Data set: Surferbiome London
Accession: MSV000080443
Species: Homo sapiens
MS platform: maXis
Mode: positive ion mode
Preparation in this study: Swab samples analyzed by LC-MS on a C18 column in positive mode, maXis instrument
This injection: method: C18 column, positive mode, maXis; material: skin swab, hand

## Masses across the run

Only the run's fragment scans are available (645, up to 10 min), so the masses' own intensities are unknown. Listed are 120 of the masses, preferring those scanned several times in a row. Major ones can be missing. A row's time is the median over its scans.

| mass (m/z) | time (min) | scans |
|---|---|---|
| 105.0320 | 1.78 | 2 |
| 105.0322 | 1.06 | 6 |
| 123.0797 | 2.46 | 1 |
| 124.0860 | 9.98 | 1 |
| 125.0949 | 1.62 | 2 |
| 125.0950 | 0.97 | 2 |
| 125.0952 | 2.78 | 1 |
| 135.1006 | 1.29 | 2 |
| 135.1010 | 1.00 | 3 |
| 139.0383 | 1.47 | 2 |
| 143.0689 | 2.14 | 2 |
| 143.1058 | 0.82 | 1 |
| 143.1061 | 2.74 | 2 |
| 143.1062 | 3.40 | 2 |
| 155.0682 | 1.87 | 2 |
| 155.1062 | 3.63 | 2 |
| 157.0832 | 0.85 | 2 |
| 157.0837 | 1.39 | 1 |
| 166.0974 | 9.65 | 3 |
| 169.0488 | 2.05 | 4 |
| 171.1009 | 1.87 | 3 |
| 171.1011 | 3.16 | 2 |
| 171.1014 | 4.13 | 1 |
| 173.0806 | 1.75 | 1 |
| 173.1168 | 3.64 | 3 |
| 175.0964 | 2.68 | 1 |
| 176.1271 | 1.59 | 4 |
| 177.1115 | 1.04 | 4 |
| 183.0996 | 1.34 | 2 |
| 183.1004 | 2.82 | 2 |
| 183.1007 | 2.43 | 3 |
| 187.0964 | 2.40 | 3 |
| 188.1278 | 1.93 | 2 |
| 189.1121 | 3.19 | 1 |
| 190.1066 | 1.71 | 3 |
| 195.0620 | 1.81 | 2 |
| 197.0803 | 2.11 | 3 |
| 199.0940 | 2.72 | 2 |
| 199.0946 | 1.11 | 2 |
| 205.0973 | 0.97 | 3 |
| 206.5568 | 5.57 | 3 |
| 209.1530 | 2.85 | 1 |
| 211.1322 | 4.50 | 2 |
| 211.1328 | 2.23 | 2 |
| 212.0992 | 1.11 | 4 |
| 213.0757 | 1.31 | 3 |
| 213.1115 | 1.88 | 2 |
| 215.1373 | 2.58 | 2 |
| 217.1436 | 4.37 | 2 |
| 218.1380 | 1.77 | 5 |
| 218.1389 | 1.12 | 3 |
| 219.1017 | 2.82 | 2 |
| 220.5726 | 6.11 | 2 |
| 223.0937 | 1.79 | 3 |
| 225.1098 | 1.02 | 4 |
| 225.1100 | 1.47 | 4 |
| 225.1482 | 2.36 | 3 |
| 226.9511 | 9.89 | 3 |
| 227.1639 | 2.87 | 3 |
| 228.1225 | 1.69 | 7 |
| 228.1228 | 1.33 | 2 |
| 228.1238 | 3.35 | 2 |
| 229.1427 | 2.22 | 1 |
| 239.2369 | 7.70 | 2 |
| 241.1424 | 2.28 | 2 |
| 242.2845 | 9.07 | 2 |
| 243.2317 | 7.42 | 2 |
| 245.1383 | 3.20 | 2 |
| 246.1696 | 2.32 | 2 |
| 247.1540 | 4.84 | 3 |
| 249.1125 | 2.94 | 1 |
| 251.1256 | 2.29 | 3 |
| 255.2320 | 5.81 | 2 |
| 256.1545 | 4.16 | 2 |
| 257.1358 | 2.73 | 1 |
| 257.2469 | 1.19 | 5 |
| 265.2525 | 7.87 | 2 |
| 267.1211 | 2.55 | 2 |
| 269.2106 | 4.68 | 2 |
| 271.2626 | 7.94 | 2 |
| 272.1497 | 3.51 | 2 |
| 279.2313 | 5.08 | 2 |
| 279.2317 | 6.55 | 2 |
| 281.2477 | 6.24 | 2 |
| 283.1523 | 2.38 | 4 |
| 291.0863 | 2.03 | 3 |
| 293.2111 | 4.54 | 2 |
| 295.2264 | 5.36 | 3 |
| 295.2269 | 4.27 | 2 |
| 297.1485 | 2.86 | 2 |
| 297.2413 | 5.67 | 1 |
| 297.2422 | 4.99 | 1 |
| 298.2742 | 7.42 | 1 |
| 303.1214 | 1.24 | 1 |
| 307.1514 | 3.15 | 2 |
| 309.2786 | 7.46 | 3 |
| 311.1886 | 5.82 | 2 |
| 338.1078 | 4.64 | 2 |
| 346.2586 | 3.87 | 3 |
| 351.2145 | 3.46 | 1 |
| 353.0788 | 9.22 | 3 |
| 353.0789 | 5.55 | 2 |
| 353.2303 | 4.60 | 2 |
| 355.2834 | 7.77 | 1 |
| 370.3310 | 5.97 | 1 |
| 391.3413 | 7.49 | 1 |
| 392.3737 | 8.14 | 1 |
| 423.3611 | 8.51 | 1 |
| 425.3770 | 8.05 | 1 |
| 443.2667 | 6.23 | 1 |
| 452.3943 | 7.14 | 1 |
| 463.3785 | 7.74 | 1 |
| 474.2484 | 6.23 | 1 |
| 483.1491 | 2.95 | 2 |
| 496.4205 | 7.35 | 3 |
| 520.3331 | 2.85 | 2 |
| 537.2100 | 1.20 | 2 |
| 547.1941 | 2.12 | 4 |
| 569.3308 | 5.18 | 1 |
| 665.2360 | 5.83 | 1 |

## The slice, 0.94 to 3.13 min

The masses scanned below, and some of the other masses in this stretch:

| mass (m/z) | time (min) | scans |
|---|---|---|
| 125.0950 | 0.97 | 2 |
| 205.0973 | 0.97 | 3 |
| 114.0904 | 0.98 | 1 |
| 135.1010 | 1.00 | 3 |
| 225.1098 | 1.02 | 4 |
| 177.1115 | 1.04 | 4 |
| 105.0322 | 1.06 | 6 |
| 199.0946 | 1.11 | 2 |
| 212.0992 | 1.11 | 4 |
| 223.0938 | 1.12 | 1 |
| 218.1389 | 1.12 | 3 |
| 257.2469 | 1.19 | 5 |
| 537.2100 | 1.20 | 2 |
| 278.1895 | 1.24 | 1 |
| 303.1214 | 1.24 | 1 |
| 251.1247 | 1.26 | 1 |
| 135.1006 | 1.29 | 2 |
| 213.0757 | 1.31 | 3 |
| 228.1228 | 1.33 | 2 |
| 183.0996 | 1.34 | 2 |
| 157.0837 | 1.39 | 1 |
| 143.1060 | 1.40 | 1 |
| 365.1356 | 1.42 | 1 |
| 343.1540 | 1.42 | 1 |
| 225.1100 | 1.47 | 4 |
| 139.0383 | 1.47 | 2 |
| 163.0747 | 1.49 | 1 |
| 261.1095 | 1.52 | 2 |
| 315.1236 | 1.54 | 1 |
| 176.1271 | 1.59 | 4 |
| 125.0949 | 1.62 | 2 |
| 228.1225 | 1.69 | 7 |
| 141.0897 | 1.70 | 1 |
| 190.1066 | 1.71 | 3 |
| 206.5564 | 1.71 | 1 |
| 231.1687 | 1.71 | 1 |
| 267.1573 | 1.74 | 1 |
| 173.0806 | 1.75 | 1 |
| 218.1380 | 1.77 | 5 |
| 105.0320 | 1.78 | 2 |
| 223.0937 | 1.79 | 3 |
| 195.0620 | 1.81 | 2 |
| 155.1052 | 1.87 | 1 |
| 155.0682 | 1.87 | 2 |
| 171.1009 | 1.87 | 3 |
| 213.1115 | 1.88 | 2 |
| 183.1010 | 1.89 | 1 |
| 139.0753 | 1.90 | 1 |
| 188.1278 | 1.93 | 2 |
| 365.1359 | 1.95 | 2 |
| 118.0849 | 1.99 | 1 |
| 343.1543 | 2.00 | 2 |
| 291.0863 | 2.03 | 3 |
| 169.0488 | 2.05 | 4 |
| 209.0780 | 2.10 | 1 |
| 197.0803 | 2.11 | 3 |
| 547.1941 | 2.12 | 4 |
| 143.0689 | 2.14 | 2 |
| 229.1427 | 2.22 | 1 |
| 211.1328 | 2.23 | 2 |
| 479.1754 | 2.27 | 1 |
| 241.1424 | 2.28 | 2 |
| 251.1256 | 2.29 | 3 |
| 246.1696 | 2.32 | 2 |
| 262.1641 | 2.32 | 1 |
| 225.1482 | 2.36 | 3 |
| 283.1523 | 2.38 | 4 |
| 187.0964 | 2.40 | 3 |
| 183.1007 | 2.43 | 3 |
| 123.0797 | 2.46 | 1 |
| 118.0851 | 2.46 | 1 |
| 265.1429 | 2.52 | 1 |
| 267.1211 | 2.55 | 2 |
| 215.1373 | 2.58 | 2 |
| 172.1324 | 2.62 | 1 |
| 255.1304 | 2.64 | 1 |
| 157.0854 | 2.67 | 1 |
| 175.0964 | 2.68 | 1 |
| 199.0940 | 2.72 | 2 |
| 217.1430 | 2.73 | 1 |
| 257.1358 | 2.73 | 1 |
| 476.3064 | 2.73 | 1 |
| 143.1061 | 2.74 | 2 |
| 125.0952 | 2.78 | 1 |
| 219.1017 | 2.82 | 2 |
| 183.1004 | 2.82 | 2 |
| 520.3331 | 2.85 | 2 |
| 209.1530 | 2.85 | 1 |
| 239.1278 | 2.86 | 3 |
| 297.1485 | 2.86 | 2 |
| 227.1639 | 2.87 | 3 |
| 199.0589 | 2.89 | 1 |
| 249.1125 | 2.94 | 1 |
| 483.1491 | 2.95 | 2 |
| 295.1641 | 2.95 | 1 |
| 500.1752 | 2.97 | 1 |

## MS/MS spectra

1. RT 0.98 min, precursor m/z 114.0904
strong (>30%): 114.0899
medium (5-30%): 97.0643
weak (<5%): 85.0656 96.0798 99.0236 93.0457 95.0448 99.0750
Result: Precursor loses NH3 to 97.0643, H2O to 96.0798. Low-mass fragments fit 96.0798 C6H10N+.

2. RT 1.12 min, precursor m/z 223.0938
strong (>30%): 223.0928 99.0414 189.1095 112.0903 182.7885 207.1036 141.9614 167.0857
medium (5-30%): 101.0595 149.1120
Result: The ion is C10H16NaO4+. This ion alone may not settle the call.

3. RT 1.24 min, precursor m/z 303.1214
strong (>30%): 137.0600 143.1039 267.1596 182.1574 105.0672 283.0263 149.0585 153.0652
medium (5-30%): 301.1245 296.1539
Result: Ion formula probably C15H20NaO5+. This scan alone may not settle the call. Much of the strong signal is not assigned to this ion.

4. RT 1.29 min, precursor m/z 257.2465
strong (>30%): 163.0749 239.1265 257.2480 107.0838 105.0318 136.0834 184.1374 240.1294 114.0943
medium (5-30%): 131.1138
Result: Ion formula probably C16H33O2+. This scan alone may not settle the call. Much of the strong signal is not assigned to this ion.

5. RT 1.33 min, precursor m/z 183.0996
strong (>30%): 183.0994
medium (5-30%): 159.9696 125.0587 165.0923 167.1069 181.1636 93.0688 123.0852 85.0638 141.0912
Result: Ion formula probably C6H11N6O+. This scan alone may not settle the call.

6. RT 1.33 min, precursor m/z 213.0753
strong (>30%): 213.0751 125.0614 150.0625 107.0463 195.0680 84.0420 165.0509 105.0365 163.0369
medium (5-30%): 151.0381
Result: Ion formula probably C10H13O5+. Much of the strong signal is not assigned to this ion.

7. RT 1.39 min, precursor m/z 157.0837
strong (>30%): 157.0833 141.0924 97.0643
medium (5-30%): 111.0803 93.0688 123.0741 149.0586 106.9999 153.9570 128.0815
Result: Ion formula probably C6H14NaO3+. This scan alone may not settle the call.

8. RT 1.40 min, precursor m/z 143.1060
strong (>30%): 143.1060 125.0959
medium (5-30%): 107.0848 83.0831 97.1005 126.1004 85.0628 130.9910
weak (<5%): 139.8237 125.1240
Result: C8H15O2+; most likely C8H14O2 as [M+H]+. No structure assigned. Class: Lactones. This scan alone may not settle the call.
Annotated peaks:
- 143.1060: C8H15O2+ precursor
- 125.0959: C8H13O+
- 107.0848: C8H11+
- 97.1005: C7H13+
Candidates for C8H14O2 [M+H]+, with the chance of each:
- CCCC1CCCC(=O)O1, p=0.31
- gamma-Octanolactone, CCCCC1CCC(=O)O1, p=0.10
- something else, p=0.59

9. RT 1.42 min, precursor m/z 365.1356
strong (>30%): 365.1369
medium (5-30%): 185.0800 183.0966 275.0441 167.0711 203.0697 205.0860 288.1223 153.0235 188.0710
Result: The ion is C20H22NaO5+. This ion alone may not settle the call.

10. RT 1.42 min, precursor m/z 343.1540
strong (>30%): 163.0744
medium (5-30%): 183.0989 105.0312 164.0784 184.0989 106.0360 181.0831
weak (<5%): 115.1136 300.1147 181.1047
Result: [M+H]+ of C20H22O5; probably Di(propylene glycol) dibenzoate, CC(COCC(C)OC(=O)c1ccccc1)OC(=O)c1ccccc1 or a near isomer. This scan alone may not settle the call.
Annotated peaks:
- 163.0744: C10H11O2+
Candidates for C20H22O5 [M+H]+, with the chance of each:
- Di(propylene glycol) dibenzoate, CC(COCC(C)OC(=O)c1ccccc1)OC(=O)c1ccccc1, p=0.38
- 2-(2-benzoyloxypropoxy)propyl benzoate, CC(COC(=O)c1ccccc1)OCC(C)OC(=O)c1ccccc1, p=0.06
- 3-(3-benzoyloxypropoxy)propyl benzoate, O=C(OCCCOCCCOC(=O)c1ccccc1)c1ccccc1, p=0.04
- something else, p=0.52

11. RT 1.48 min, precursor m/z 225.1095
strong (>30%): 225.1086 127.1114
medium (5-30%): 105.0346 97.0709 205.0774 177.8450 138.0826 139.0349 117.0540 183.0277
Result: Ion formula probably C10H18NaO4+. The call may need more than this one scan.

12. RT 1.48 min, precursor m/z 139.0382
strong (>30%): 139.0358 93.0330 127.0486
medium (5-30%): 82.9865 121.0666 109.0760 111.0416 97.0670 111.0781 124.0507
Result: Precursor loses CO to 111.0416, CH2O2 to 93.0330.

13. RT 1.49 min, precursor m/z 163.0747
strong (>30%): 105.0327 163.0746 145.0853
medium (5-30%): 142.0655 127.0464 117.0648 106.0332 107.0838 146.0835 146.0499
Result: The ion is C10H11O2+. This scan alone may not settle the call. Much of the strong signal is not assigned to this ion.

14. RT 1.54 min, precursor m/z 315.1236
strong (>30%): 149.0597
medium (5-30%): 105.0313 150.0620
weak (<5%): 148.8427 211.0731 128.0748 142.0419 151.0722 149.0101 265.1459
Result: Likely Diethylene glycol dibenzoate, O=C(OCCOCCOC(=O)c1ccccc1)c1ccccc1 (C18H18O5, [M+H]+). This scan alone may not settle the call.
Annotated peaks:
- 149.0597: C9H9O2+ (*CCOC(=O)c1ccccc1)
Candidates for C18H18O5 [M+H]+, with the chance of each:
- Diethylene glycol dibenzoate, O=C(OCCOCCOC(=O)c1ccccc1)c1ccccc1, p=0.80
- something else, p=0.20

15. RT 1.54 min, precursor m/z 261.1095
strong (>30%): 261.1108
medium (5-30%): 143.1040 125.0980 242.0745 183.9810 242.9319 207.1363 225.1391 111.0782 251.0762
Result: Unassigned.

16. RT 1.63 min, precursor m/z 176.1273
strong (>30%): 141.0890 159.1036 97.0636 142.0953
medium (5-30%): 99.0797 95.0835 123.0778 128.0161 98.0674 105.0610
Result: The ion is C8H18NO3+. This scan alone may not settle the call.

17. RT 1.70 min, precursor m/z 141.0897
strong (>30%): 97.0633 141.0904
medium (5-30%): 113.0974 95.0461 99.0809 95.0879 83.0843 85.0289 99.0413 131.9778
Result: Precursor loses C3H6 to 99.0413. Low-mass fragments fit 99.0809 C6H11O+, 85.0289 C4H5O2+, 83.0843 C6H11+.

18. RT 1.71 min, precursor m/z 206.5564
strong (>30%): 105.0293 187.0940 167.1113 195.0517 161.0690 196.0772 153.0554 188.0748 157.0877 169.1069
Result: No confident match or formula.

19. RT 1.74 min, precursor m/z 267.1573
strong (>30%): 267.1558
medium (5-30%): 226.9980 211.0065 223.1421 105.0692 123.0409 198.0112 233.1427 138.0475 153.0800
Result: Low-mass fragments fit 105.0692 C8H9+.

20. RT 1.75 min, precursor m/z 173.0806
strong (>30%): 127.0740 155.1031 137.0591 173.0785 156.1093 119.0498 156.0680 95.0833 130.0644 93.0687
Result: Precursor loses 2 H2O to 137.0591, CH2O2 to 127.0740. Low-mass fragments fit 130.0644 C9H8N+, 93.0687 C7H9+.

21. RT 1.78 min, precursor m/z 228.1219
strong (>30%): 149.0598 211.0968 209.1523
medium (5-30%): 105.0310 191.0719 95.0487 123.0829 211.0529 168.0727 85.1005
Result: The ion is C11H18NO4+. This scan alone may not settle the call. Much of the strong signal is not assigned to this ion.

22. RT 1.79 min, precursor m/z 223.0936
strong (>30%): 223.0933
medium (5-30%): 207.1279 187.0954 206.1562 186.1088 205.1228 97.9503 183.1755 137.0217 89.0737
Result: Ion formula probably C10H16NaO4+. This scan alone may not settle the call.

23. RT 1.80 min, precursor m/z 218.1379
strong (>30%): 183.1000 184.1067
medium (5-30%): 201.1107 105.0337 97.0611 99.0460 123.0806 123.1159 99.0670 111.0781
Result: Ion formula probably C10H20NO4+. Much of the strong signal is not assigned to this ion.

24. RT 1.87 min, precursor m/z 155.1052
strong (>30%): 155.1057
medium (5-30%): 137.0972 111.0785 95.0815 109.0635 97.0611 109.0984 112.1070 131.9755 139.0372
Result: Precursor loses CH2O2 to 109.0984, C2H6O to 109.0635.

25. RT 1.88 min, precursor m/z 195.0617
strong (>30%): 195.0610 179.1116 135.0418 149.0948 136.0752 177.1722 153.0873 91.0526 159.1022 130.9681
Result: No annotation.

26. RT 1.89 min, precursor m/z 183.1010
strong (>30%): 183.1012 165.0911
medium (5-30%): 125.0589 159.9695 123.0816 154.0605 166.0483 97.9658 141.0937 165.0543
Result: Ion formula probably C10H15O3+.

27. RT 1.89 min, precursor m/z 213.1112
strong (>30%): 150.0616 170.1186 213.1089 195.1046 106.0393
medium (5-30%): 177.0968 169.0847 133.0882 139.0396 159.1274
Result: Ion formula probably C11H17O4+. This scan alone may not settle the call. Much of the strong signal is not assigned to this ion.

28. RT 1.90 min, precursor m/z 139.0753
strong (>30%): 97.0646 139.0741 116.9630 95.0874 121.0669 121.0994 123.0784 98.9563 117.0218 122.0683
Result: C8H11O2+; most likely C8H10O2 as [M+H]+. No structure assigned.

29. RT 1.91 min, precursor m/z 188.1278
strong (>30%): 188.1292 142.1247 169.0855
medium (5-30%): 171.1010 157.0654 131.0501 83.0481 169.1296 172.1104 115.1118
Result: Precursor loses NH3 to 171.1010. Low-mass fragments fit 115.1118 C7H15O+.

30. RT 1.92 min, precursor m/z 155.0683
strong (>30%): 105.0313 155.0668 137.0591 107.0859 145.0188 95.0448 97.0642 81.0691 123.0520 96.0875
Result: Ion formula probably C6H12NaO3+.

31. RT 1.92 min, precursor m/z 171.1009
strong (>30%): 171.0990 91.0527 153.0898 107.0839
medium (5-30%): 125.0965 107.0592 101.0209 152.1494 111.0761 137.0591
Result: Precursor loses H2O to 153.0898, CH2O2 + H2O to 107.0839. Low-mass fragments fit 125.0965 C8H13O+.

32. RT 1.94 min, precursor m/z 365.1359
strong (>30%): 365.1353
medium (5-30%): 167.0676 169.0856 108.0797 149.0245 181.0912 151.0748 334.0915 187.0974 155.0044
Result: The ion is C20H22NaO5+. This ion alone may not settle the call.

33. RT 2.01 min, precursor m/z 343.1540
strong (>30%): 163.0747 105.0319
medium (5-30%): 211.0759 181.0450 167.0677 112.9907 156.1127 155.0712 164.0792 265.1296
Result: [M+H]+ of C20H22O5; probably Di(propylene glycol) dibenzoate, CC(COCC(C)OC(=O)c1ccccc1)OC(=O)c1ccccc1 or a near isomer.
Annotated peaks:
- 163.0747: C10H11O2+
Candidates for C20H22O5 [M+H]+, with the chance of each:
- Di(propylene glycol) dibenzoate, CC(COCC(C)OC(=O)c1ccccc1)OC(=O)c1ccccc1, p=0.43
- 2-(2-benzoyloxypropoxy)propyl benzoate, CC(COC(=O)c1ccccc1)OCC(C)OC(=O)c1ccccc1, p=0.07
- 3-(3-benzoyloxypropoxy)propyl benzoate, O=C(OCCCOCCCOC(=O)c1ccccc1)c1ccccc1, p=0.05
- something else, p=0.45

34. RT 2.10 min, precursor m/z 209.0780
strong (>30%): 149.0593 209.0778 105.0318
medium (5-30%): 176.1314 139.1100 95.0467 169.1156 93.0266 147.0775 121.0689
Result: Ion formula probably C9H14NaO4+. This scan alone may not settle the call.
Annotated peaks:
- 209.0778: C9H14NaO4+ precursor
- 149.0593: C9H9O2+
- 147.0775: C8H12NaO+
- 95.0467: C4H8NaO+

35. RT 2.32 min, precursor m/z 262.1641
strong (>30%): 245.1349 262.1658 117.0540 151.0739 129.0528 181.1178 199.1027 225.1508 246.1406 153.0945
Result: Low-mass fragments fit 117.0540 C5H9O3+.

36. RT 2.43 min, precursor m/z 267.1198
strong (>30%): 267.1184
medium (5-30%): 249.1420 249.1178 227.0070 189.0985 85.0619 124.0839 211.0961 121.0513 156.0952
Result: Ion formula probably C12H20NaO5+. This ion alone may not settle the call.

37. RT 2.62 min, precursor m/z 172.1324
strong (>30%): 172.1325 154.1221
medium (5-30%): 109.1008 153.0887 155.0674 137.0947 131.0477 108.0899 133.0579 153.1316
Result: Ion formula probably C9H18NO2+.

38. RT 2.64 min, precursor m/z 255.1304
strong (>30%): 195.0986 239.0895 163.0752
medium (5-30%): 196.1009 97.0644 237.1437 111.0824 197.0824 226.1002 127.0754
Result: Low-mass fragments fit 127.0754 C7H11O2+.

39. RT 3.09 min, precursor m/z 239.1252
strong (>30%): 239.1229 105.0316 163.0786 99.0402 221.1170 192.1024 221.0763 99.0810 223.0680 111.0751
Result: Ion formula probably C11H20NaO4+. The call may need more than this one scan. Much of the strong signal is not assigned to this ion.

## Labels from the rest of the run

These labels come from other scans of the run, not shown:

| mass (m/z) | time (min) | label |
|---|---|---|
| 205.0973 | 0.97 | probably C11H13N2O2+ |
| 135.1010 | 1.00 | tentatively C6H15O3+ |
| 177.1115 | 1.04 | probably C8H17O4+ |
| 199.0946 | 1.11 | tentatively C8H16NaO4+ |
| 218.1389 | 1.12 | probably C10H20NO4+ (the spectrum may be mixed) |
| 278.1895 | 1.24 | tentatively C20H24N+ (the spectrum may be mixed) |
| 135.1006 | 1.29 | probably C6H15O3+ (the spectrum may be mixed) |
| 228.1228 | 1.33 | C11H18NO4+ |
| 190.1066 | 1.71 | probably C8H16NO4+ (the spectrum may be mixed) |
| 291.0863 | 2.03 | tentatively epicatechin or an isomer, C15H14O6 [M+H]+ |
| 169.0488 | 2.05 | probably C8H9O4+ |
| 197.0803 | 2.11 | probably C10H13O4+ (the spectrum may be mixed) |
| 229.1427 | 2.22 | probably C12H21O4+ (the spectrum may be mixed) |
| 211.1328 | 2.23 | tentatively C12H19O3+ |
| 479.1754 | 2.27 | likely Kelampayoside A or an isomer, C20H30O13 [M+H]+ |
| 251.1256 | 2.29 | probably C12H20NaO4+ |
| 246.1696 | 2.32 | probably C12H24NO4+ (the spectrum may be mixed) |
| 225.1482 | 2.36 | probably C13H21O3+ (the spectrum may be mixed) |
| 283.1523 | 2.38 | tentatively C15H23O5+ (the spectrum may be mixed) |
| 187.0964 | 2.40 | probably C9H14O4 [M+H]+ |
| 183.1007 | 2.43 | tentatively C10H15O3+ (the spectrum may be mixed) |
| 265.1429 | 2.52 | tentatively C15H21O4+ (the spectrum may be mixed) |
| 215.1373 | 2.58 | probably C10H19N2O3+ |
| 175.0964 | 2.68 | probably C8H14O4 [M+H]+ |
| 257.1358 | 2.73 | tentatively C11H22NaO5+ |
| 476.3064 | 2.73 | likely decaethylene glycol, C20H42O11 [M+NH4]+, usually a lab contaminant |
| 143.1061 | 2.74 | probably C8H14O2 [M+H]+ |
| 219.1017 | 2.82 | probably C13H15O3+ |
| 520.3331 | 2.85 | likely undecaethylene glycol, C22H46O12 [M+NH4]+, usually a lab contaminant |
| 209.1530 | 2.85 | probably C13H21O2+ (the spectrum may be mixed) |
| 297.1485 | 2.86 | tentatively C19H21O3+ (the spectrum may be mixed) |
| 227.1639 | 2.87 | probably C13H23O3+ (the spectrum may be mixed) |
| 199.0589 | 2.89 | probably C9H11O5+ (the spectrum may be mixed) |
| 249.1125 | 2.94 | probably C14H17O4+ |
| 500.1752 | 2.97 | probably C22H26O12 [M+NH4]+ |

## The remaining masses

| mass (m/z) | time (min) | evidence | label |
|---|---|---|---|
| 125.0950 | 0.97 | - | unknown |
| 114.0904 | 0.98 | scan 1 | unknown |
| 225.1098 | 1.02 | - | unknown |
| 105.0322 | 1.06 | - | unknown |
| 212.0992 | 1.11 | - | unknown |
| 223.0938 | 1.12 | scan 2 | probably C10H16NaO4+ |
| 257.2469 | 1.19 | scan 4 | tentatively C16H33O2+ (the spectrum may be mixed) |
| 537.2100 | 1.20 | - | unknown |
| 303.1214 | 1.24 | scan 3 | tentatively C15H20NaO5+ (the spectrum may be mixed) |
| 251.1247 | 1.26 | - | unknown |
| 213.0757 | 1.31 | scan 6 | tentatively C10H13O5+ (the spectrum may be mixed) |
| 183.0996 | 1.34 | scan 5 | tentatively C6H11N6O+ |
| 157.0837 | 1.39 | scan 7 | tentatively C6H14NaO3+ |
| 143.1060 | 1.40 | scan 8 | probably C8H14O2 [M+H]+ |
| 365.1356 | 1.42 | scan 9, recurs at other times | probably C20H22NaO5+ (perhaps background, or a peak's tail) |
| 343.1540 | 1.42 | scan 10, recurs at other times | likely Di(propylene glycol) dibenzoate or an isomer, C20H22O5 [M+H]+, usually a lab contaminant (perhaps background, or a peak's tail) |
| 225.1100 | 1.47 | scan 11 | tentatively C10H18NaO4+ |
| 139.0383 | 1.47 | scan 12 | unknown |
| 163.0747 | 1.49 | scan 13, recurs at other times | probably C10H11O2+ (the spectrum may be mixed) (perhaps background, or a peak's tail) |
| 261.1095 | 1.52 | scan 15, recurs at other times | unknown (perhaps background, or a peak's tail) |
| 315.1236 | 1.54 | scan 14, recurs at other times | likely Diethylene glycol dibenzoate, C18H18O5 [M+H]+, usually a lab contaminant (perhaps background, or a peak's tail) |
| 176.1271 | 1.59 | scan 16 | probably C8H18NO3+ |
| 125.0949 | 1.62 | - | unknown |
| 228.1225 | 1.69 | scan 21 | probably C11H18NO4+ (the spectrum may be mixed) |
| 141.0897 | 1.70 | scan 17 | unknown |
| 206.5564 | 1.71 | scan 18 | unknown |
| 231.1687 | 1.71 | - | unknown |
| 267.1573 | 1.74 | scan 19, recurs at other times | unknown (perhaps background, or a peak's tail) |
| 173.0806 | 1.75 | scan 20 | unknown |
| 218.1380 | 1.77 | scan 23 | tentatively C10H20NO4+ (the spectrum may be mixed) |
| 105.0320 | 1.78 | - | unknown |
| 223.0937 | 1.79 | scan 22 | tentatively C10H16NaO4+ |
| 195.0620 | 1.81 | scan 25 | unknown |
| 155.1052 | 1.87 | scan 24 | unknown |
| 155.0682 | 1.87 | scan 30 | tentatively C6H12NaO3+ |
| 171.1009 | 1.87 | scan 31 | unknown |
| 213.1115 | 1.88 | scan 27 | tentatively C11H17O4+ (the spectrum may be mixed) |
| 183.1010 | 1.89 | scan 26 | tentatively C10H15O3+ |
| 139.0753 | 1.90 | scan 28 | probably C8H10O2 [M+H]+ |
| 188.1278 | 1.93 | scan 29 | unknown |
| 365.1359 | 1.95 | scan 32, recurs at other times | probably C20H22NaO5+ (perhaps background, or a peak's tail) |
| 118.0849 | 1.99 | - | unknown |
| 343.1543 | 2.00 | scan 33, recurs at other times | likely Di(propylene glycol) dibenzoate or an isomer, C20H22O5 [M+H]+, usually a lab contaminant (perhaps background, or a peak's tail) |
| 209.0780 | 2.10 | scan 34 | tentatively C9H14NaO4+ |
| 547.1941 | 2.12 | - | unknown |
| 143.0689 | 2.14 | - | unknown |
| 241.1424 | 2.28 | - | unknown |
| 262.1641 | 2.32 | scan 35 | unknown |
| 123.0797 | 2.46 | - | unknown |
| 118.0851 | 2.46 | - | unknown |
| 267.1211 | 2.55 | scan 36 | tentatively C12H20NaO5+ |
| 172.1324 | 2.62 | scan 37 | tentatively C9H18NO2+ |
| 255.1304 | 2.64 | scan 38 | unknown |
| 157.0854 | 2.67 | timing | probably [M+H-H2O]+ of the molecule that gives 175.0964 (C8H14O4) |
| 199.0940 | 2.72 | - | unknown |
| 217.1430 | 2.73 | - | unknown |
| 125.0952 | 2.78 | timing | probably [M+H-H2O]+ of the molecule that gives 143.1061 (C8H14O2) |
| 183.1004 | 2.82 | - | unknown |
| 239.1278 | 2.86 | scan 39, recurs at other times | tentatively C11H20NaO4+ (the spectrum may be mixed) (perhaps background, or a peak's tail) |
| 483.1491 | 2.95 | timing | probably [M+H]+ of the molecule that gives 500.1752 (C22H26O12) |
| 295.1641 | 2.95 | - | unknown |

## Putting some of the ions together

- At 2.68 min, 2 masses probably come from one molecule, C8H14O4: 175.0964 [M+H]+ and 157.0854 [M+H-H2O]+.
- At 2.74 min, 2 masses probably come from one molecule, C8H14O2: 143.1061 [M+H]+ and 125.0952 [M+H-H2O]+.
- At 2.97 min, 2 masses probably come from one molecule, C22H26O12: 500.1752 [M+NH4]+ and 483.1491 [M+H]+.